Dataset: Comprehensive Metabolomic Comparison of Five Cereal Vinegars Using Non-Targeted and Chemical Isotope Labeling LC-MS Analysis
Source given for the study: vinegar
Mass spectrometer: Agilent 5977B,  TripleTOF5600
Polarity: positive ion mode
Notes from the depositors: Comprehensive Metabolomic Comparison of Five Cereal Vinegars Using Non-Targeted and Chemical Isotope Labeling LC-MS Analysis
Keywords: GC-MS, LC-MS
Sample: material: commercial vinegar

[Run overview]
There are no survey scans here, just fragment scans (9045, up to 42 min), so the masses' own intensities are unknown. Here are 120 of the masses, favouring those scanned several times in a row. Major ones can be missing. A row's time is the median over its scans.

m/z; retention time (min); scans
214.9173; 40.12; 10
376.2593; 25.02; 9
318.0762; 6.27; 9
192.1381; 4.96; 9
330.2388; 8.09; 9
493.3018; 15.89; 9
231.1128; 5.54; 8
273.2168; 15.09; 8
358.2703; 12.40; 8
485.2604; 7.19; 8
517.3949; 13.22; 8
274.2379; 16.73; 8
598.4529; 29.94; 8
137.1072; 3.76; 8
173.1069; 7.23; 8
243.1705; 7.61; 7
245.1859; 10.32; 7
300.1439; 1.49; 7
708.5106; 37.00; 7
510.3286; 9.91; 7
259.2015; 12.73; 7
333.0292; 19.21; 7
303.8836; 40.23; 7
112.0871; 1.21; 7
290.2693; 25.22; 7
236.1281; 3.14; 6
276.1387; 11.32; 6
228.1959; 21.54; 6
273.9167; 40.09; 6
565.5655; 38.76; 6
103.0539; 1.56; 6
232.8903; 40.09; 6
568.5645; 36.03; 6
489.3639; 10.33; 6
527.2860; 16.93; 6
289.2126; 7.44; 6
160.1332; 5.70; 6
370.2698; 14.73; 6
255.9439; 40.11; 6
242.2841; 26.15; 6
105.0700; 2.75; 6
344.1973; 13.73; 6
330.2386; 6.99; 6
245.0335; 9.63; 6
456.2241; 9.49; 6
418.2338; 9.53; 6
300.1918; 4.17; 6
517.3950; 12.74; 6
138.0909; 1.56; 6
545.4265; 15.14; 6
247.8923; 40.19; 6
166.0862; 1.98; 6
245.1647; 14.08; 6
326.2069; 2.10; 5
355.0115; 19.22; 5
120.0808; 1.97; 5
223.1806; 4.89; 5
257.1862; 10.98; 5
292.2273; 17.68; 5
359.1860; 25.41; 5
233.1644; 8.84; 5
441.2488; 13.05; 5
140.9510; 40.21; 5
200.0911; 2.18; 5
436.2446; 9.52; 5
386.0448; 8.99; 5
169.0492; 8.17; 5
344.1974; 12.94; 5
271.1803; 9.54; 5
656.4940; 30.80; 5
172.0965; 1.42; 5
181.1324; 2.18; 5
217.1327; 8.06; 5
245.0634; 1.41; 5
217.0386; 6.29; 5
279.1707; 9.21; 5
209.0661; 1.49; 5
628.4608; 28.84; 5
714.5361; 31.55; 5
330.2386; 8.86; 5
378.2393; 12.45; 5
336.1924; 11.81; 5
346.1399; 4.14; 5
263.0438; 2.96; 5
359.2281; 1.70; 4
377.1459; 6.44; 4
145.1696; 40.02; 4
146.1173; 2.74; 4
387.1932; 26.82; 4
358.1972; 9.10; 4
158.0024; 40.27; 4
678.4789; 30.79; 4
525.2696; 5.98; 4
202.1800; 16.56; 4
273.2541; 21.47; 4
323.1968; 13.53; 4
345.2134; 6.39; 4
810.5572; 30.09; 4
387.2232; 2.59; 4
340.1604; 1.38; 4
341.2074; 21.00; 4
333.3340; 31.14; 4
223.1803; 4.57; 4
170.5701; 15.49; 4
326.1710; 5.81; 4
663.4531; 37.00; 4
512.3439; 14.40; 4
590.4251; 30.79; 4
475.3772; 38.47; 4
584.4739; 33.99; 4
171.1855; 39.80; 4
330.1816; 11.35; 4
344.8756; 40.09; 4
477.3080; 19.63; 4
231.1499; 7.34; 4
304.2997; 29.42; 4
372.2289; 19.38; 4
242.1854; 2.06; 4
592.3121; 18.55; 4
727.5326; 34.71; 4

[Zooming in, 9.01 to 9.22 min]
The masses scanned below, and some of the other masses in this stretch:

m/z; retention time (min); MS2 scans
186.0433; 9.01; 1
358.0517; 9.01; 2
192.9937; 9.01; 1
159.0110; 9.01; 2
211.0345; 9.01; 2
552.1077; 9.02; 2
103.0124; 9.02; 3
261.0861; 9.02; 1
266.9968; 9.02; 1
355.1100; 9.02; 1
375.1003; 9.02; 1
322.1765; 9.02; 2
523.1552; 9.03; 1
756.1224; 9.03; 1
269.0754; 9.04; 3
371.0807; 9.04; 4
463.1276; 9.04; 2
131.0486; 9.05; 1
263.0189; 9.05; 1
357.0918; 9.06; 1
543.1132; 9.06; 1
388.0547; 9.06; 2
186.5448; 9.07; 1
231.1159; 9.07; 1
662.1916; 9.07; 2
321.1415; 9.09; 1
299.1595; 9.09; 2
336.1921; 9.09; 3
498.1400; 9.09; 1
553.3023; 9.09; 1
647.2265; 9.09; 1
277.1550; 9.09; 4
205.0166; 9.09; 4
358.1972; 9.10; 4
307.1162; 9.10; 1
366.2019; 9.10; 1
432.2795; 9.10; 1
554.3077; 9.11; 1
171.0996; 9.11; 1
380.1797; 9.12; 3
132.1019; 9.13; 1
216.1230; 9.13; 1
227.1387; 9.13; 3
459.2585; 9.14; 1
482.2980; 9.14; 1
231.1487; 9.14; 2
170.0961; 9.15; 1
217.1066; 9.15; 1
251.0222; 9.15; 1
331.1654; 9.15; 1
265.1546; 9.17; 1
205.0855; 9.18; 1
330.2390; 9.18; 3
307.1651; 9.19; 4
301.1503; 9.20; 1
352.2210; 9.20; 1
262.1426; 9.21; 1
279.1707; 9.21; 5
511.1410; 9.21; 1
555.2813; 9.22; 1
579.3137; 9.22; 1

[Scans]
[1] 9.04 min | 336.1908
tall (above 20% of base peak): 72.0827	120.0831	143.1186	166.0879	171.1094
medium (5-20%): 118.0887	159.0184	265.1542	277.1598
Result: Ion formula C17H26N3O4+; adduct and structure open. This scan alone may not settle the call. Some main peaks are unassigned, so the spectrum may be mixed.

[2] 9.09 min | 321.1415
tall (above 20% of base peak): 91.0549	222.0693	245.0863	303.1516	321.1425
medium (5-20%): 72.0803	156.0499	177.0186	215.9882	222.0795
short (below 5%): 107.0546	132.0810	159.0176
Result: Ion formula C14H22N2NaO5+; adduct and structure open. This ion alone may not settle the call.

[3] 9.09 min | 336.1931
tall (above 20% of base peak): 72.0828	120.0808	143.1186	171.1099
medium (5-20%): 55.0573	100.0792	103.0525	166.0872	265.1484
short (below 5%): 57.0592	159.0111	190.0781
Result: C17H26N3O4+; most likely C17H25N3O4 as [M+H]+. No structure assigned. Confidence 0.89. Likely class: Polypeptides. This scan alone may not settle the call.
Peak formulas, by exact mass:
  120.0808: C8H10N+
  143.1186: C7H15N2O+
  166.0872: C9H12NO2+
Candidates for C17H25N3O4 [M+H]+, with the chance of each:
  Ala-Val-Phe, CC(N)C(=O)NC(C(=O)NC(Cc1ccccc1)C(=O)O)C(C)C: 0.19
  Val-Ala-Phe, CC(NC(=O)C(N)C(C)C)C(=O)NC(Cc1ccccc1)C(=O)O: 0.17
  something else: 0.64

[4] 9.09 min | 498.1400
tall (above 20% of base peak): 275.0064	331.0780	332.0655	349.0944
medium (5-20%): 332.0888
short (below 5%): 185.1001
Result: Candidate ion formulas, none certain: C22H28NO10S+, score 0.11.

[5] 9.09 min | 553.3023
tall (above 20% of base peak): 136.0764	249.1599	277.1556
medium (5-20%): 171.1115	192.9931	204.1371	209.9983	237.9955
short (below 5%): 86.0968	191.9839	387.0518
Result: Ion formula probably C30H41N4O6+. Confidence 0.59.
Peak formulas, by exact mass:
  86.0968: C5H12N+
  136.0764: C8H10NO+
  249.1599: C14H21N2O2+
  277.1556: C15H21N2O3+

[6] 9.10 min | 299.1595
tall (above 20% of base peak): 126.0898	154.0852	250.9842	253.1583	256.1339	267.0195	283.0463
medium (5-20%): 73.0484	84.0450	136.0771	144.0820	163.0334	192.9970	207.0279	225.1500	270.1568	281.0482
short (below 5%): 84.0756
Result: Ion formula C14H23N2O5+; adduct and structure open. This scan alone may not settle the call. Some main peaks are unassigned, so the spectrum may be mixed.

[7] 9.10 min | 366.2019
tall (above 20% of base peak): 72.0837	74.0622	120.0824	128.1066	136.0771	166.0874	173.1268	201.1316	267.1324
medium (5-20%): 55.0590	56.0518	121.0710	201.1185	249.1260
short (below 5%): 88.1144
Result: Ion formula C18H28N3O5+; adduct and structure open. This scan alone may not settle the call.

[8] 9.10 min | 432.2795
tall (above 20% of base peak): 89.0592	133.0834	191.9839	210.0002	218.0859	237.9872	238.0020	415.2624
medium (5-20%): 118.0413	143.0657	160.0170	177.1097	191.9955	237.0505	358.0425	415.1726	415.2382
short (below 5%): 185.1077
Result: Ion formula probably C18H42NO10+. This spectrum alone may not be enough to confirm it. Some main peaks are unassigned, so the spectrum may be mixed.

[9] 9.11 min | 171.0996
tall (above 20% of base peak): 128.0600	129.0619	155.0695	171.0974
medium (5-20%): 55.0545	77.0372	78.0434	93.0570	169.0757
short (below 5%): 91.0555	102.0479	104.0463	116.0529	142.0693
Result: Ion formula C12H12N+; adduct and structure open. The selected precursor is its M+1 isotope peak.

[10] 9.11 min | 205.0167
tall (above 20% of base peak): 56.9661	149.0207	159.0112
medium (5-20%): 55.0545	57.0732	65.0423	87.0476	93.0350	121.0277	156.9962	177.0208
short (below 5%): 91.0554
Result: Mass differences fit CH2O2 to 159.0112. Low-mass fragments fit 55.0545 C4H7+.

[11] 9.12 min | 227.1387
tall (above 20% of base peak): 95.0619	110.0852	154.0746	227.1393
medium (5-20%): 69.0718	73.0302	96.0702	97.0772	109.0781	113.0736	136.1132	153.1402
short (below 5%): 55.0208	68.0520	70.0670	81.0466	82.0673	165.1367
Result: Ion formula probably C11H19N2O3+. This spectrum alone may not be enough to confirm it.

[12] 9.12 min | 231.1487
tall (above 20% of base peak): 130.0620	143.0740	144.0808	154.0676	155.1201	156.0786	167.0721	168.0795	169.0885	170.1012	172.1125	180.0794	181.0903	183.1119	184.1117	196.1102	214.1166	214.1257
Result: Low-mass fragments fit 172.1125 C12H14N+, 144.0808 C10H10N+.

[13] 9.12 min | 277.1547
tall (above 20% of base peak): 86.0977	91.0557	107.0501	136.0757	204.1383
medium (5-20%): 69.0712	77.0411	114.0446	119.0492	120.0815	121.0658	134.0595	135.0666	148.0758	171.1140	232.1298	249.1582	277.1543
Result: Tentative: Cyclo(Tyr-Leu) (C15H20N2O3, [M+H]+), CC(C)CC1NC(=O)C(Cc2ccc(O)cc2)NC1=O, or a close isomer. Belongs to Carboxylic acids and derivatives.
Peak formulas, by exact mass:
  86.0977: C5H12N+
  107.0501: C7H7O+
  119.0492: C8H7O+
  121.0658: C8H9O+
  136.0757: C8H10NO+
  148.0758: C9H10NO+
  171.1140: C8H15N2O2+
  204.1383: C13H18NO+ loss of C2H3NO2
  277.1543: C15H21N2O3+ (precursor)

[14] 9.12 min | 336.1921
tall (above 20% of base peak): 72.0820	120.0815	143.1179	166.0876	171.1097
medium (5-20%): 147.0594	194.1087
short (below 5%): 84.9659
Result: Tentatively Ala-Val-Phe, CC(N)C(=O)NC(C(=O)NC(Cc1ccccc1)C(=O)O)C(C)C or a related isomer (C17H25N3O4, [M+H]+). Confidence 0.53. Likely class: Polypeptides.
Peak formulas, by exact mass:
  72.0820: C4H10N+
  120.0815: C8H10N+
  143.1179: C7H15N2O+
  166.0876: C9H12NO2+
Candidates for C17H25N3O4 [M+H]+, with the chance of each:
  Ala-Val-Phe, CC(N)C(=O)NC(C(=O)NC(Cc1ccccc1)C(=O)O)C(C)C: 0.25
  Val-Ala-Phe, CC(NC(=O)C(N)C(C)C)C(=O)NC(Cc1ccccc1)C(=O)O: 0.07
  something else: 0.68

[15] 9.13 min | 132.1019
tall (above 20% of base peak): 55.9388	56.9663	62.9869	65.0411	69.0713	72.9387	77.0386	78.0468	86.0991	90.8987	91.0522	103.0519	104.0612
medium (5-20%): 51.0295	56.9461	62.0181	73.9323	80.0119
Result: Ion formula C6H14NO2+; adduct and structure open. Some main peaks are unassigned, so the spectrum may be mixed.

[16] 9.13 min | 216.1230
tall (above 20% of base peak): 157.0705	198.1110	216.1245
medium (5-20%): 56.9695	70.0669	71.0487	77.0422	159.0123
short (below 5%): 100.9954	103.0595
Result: Ion formula probably C10H18NO4+. This ion alone may not settle the call.

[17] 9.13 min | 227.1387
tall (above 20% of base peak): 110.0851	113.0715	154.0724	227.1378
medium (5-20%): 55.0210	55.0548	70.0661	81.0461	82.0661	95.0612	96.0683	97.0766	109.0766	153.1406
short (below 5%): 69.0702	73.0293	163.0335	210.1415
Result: C11H19N2O3+; most likely C11H18N2O3 as [M+H]+. No structure assigned. Confidence 0.81.
Peak formulas, by exact mass:
  55.0548: C4H7+
  69.0702: C5H9+
  70.0661: C4H8N+
  73.0293: C3H5O2+
  82.0661: C5H8N+
  95.0612: C5H7N2+
  97.0766: C5H9N2+
  109.0766: C6H9N2+
  113.0715: C5H9N2O+
  227.1378: C11H19N2O3+ (precursor)

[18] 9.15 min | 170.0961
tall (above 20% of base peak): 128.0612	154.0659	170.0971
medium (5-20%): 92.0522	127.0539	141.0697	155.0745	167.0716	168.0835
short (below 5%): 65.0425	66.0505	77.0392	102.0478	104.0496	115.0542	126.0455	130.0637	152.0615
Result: Ion formula C12H12N+; adduct and structure open. Confidence 1.00.
Peak formulas, by exact mass:
  77.0392: C6H5+ loss of C6H7N
  104.0496: C7H6N+ loss of C5H6
  115.0542: C9H7+ loss of C3H5N
  126.0455: C10H6+•
  127.0539: C10H7+ loss of C2H5N
  128.0612: C10H8+•
  141.0697: C11H9+ loss of CH3N
  154.0659: C11H8N+ loss of CH4
  170.0971: C12H12N+ (precursor)

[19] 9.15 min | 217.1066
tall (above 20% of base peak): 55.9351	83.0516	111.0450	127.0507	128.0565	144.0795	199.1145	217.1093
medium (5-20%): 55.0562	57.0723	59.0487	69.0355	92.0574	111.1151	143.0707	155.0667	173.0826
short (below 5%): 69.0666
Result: Low-mass fragments fit 111.0450 C6H7O2+, 59.0487 C3H7O+.

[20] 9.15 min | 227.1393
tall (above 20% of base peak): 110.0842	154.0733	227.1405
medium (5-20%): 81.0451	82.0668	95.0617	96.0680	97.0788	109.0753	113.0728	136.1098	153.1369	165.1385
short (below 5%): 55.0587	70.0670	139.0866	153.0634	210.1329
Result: C11H19N2O3+; most likely C11H18N2O3 as [M+H]+. No structure assigned. Confidence 0.81.
Peak formulas, by exact mass:
  81.0451: C4H5N2+
  95.0617: C5H7N2+
  109.0753: C6H9N2+
  139.0866: C7H11N2O+ loss of C4H8O2
  154.0733: C7H10N2O2+•
  165.1385: C10H17N2+ loss of CH2O3
  227.1405: C11H19N2O3+ (precursor)

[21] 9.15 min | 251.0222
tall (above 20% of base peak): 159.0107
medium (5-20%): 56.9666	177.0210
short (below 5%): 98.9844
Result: Candidate ion formulas, none certain: C10H8N2O4P+, score 0.25; C8H11O7S+, score 0.12.

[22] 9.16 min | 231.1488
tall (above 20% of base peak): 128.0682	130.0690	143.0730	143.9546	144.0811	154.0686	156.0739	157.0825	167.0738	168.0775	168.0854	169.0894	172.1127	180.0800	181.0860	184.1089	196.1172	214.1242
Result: Candidate ion formulas, none certain: C14H19N2O+, score 0.88. Top candidate: [M+H]+ of C14H18N2O. Under C14H19N2O+: fragment formulas: 214.1242 C14H16NO+, 172.1127 C12H14N+, 144.0811 C10H10N+.

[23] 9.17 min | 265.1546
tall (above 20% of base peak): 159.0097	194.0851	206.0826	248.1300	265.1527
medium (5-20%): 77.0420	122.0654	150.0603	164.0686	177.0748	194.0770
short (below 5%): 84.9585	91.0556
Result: C14H21N2O3+; most likely C14H20N2O3 as [M+H]+. No structure assigned. Confidence 0.80.
Peak formulas, by exact mass:
  206.0826: C11H12NO3+ loss of C3H9N
  248.1300: C14H18NO3+ loss of NH3
  265.1527: C14H21N2O3+ (precursor)

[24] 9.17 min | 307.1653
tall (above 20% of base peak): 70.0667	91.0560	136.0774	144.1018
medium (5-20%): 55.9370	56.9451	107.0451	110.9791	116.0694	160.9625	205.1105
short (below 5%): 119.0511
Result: Ion formula probably C16H23N2O4+. This spectrum alone may not be enough to confirm it.

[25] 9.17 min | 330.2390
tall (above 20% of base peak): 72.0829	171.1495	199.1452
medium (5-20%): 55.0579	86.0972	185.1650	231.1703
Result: Ion formula C16H32N3O4+; adduct and structure open. Confidence 1.00.
Peak formulas, by exact mass:
  86.0972: C5H12N+
  171.1495: C9H19N2O+
  185.1650: C10H21N2O+
  199.1452: C10H19N2O2+
  231.1703: C11H23N2O3+ loss of C5H9NO

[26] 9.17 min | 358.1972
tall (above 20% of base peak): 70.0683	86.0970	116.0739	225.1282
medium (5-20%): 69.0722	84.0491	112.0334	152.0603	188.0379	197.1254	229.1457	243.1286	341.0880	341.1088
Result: Ion formula C16H28N3O6+; adduct and structure open. This scan alone may not settle the call.

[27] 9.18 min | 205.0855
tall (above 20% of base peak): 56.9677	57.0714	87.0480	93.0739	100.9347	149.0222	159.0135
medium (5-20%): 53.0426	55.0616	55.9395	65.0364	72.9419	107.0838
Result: Ion formula probably C12H13O3+. Some main peaks are unassigned, so the spectrum may be mixed.

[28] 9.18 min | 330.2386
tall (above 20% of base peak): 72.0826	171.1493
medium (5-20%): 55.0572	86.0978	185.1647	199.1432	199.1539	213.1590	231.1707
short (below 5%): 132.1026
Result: Ion formula C16H32N3O4+; adduct and structure open.

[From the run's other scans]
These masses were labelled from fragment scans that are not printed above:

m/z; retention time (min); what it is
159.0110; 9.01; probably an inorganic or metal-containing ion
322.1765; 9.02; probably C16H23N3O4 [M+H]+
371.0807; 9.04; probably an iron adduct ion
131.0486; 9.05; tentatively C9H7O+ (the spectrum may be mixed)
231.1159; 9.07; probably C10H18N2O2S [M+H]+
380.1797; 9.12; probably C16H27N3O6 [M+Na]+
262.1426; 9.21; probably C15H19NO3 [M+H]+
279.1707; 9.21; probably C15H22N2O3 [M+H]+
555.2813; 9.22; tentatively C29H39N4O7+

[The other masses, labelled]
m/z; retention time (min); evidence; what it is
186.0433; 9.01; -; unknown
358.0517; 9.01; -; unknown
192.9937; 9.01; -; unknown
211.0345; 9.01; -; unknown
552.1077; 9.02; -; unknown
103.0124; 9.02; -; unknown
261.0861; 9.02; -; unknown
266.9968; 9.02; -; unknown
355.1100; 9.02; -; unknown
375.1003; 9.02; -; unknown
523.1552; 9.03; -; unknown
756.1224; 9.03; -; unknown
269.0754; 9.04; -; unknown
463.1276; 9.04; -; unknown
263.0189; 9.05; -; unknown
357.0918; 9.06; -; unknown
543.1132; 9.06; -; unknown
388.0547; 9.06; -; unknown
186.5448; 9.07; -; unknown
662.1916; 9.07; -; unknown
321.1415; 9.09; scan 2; probably C14H22N2NaO5+
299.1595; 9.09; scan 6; probably C14H23N2O5+ (the spectrum may be mixed)
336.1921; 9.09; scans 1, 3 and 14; tentatively Ala-Val-Phe or an isomer, C17H25N3O4 [M+H]+
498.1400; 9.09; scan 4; unknown
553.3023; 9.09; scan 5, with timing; probably [2M+H]+ of the molecule that gives 277.1550 (tentatively Cyclo(Tyr-Leu) or an isomer)
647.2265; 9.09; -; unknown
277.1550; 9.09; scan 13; tentatively Cyclo(Tyr-Leu) or an isomer, C15H20N2O3 [M+H]+
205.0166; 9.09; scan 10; unknown
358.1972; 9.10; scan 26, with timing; probably [M+H]+ of the molecule that gives 380.1797 (C16H27N3O6)
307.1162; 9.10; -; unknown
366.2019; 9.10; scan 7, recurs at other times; probably C18H28N3O5+ (perhaps background, or a peak's tail)
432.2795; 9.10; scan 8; tentatively C18H42NO10+ (the spectrum may be mixed)
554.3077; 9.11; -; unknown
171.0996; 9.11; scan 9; perhaps an isotope peak of C12H12N+
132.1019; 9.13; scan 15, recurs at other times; probably C6H14NO2+ (the spectrum may be mixed) (perhaps background, or a peak's tail)
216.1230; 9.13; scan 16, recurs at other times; tentatively C10H18NO4+ (perhaps background, or a peak's tail)
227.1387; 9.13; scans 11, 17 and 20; probably C11H18N2O3 [M+H]+
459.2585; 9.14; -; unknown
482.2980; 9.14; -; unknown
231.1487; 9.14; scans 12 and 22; unknown
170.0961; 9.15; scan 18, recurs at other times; C12H12N+ (perhaps background, or a peak's tail)
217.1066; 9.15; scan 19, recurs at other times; unknown (perhaps background, or a peak's tail)
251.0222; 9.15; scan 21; unknown
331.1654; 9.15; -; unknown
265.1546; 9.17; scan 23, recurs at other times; probably C14H20N2O3 [M+H]+ (perhaps background, or a peak's tail)
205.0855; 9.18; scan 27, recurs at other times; tentatively C12H13O3+ (the spectrum may be mixed) (perhaps background, or a peak's tail)
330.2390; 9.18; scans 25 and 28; C16H32N3O4+
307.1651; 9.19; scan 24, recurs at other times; tentatively C16H23N2O4+ (perhaps background, or a peak's tail)
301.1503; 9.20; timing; probably [M+Na]+ of the molecule that gives 279.1707 (C15H22N2O3)
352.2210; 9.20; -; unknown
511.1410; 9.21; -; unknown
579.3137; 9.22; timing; probably [2M+Na]+ of the molecule that gives 279.1707 (C15H22N2O3)

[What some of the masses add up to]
- At 9.09 min, 2 masses probably come from one molecule, tentatively Cyclo(Tyr-Leu) or an isomer (C15H20N2O3): 277.1550 [M+H]+ and 553.3023 [2M+H]+.
- At 9.12 min, 2 masses probably come from one molecule, C16H27N3O6: 380.1797 [M+Na]+ and 358.1972 [M+H]+.
- At 9.21 min, 3 masses probably come from one molecule, C15H22N2O3: 279.1707 [M+H]+, 301.1503 [M+Na]+ and 579.3137 [2M+Na]+.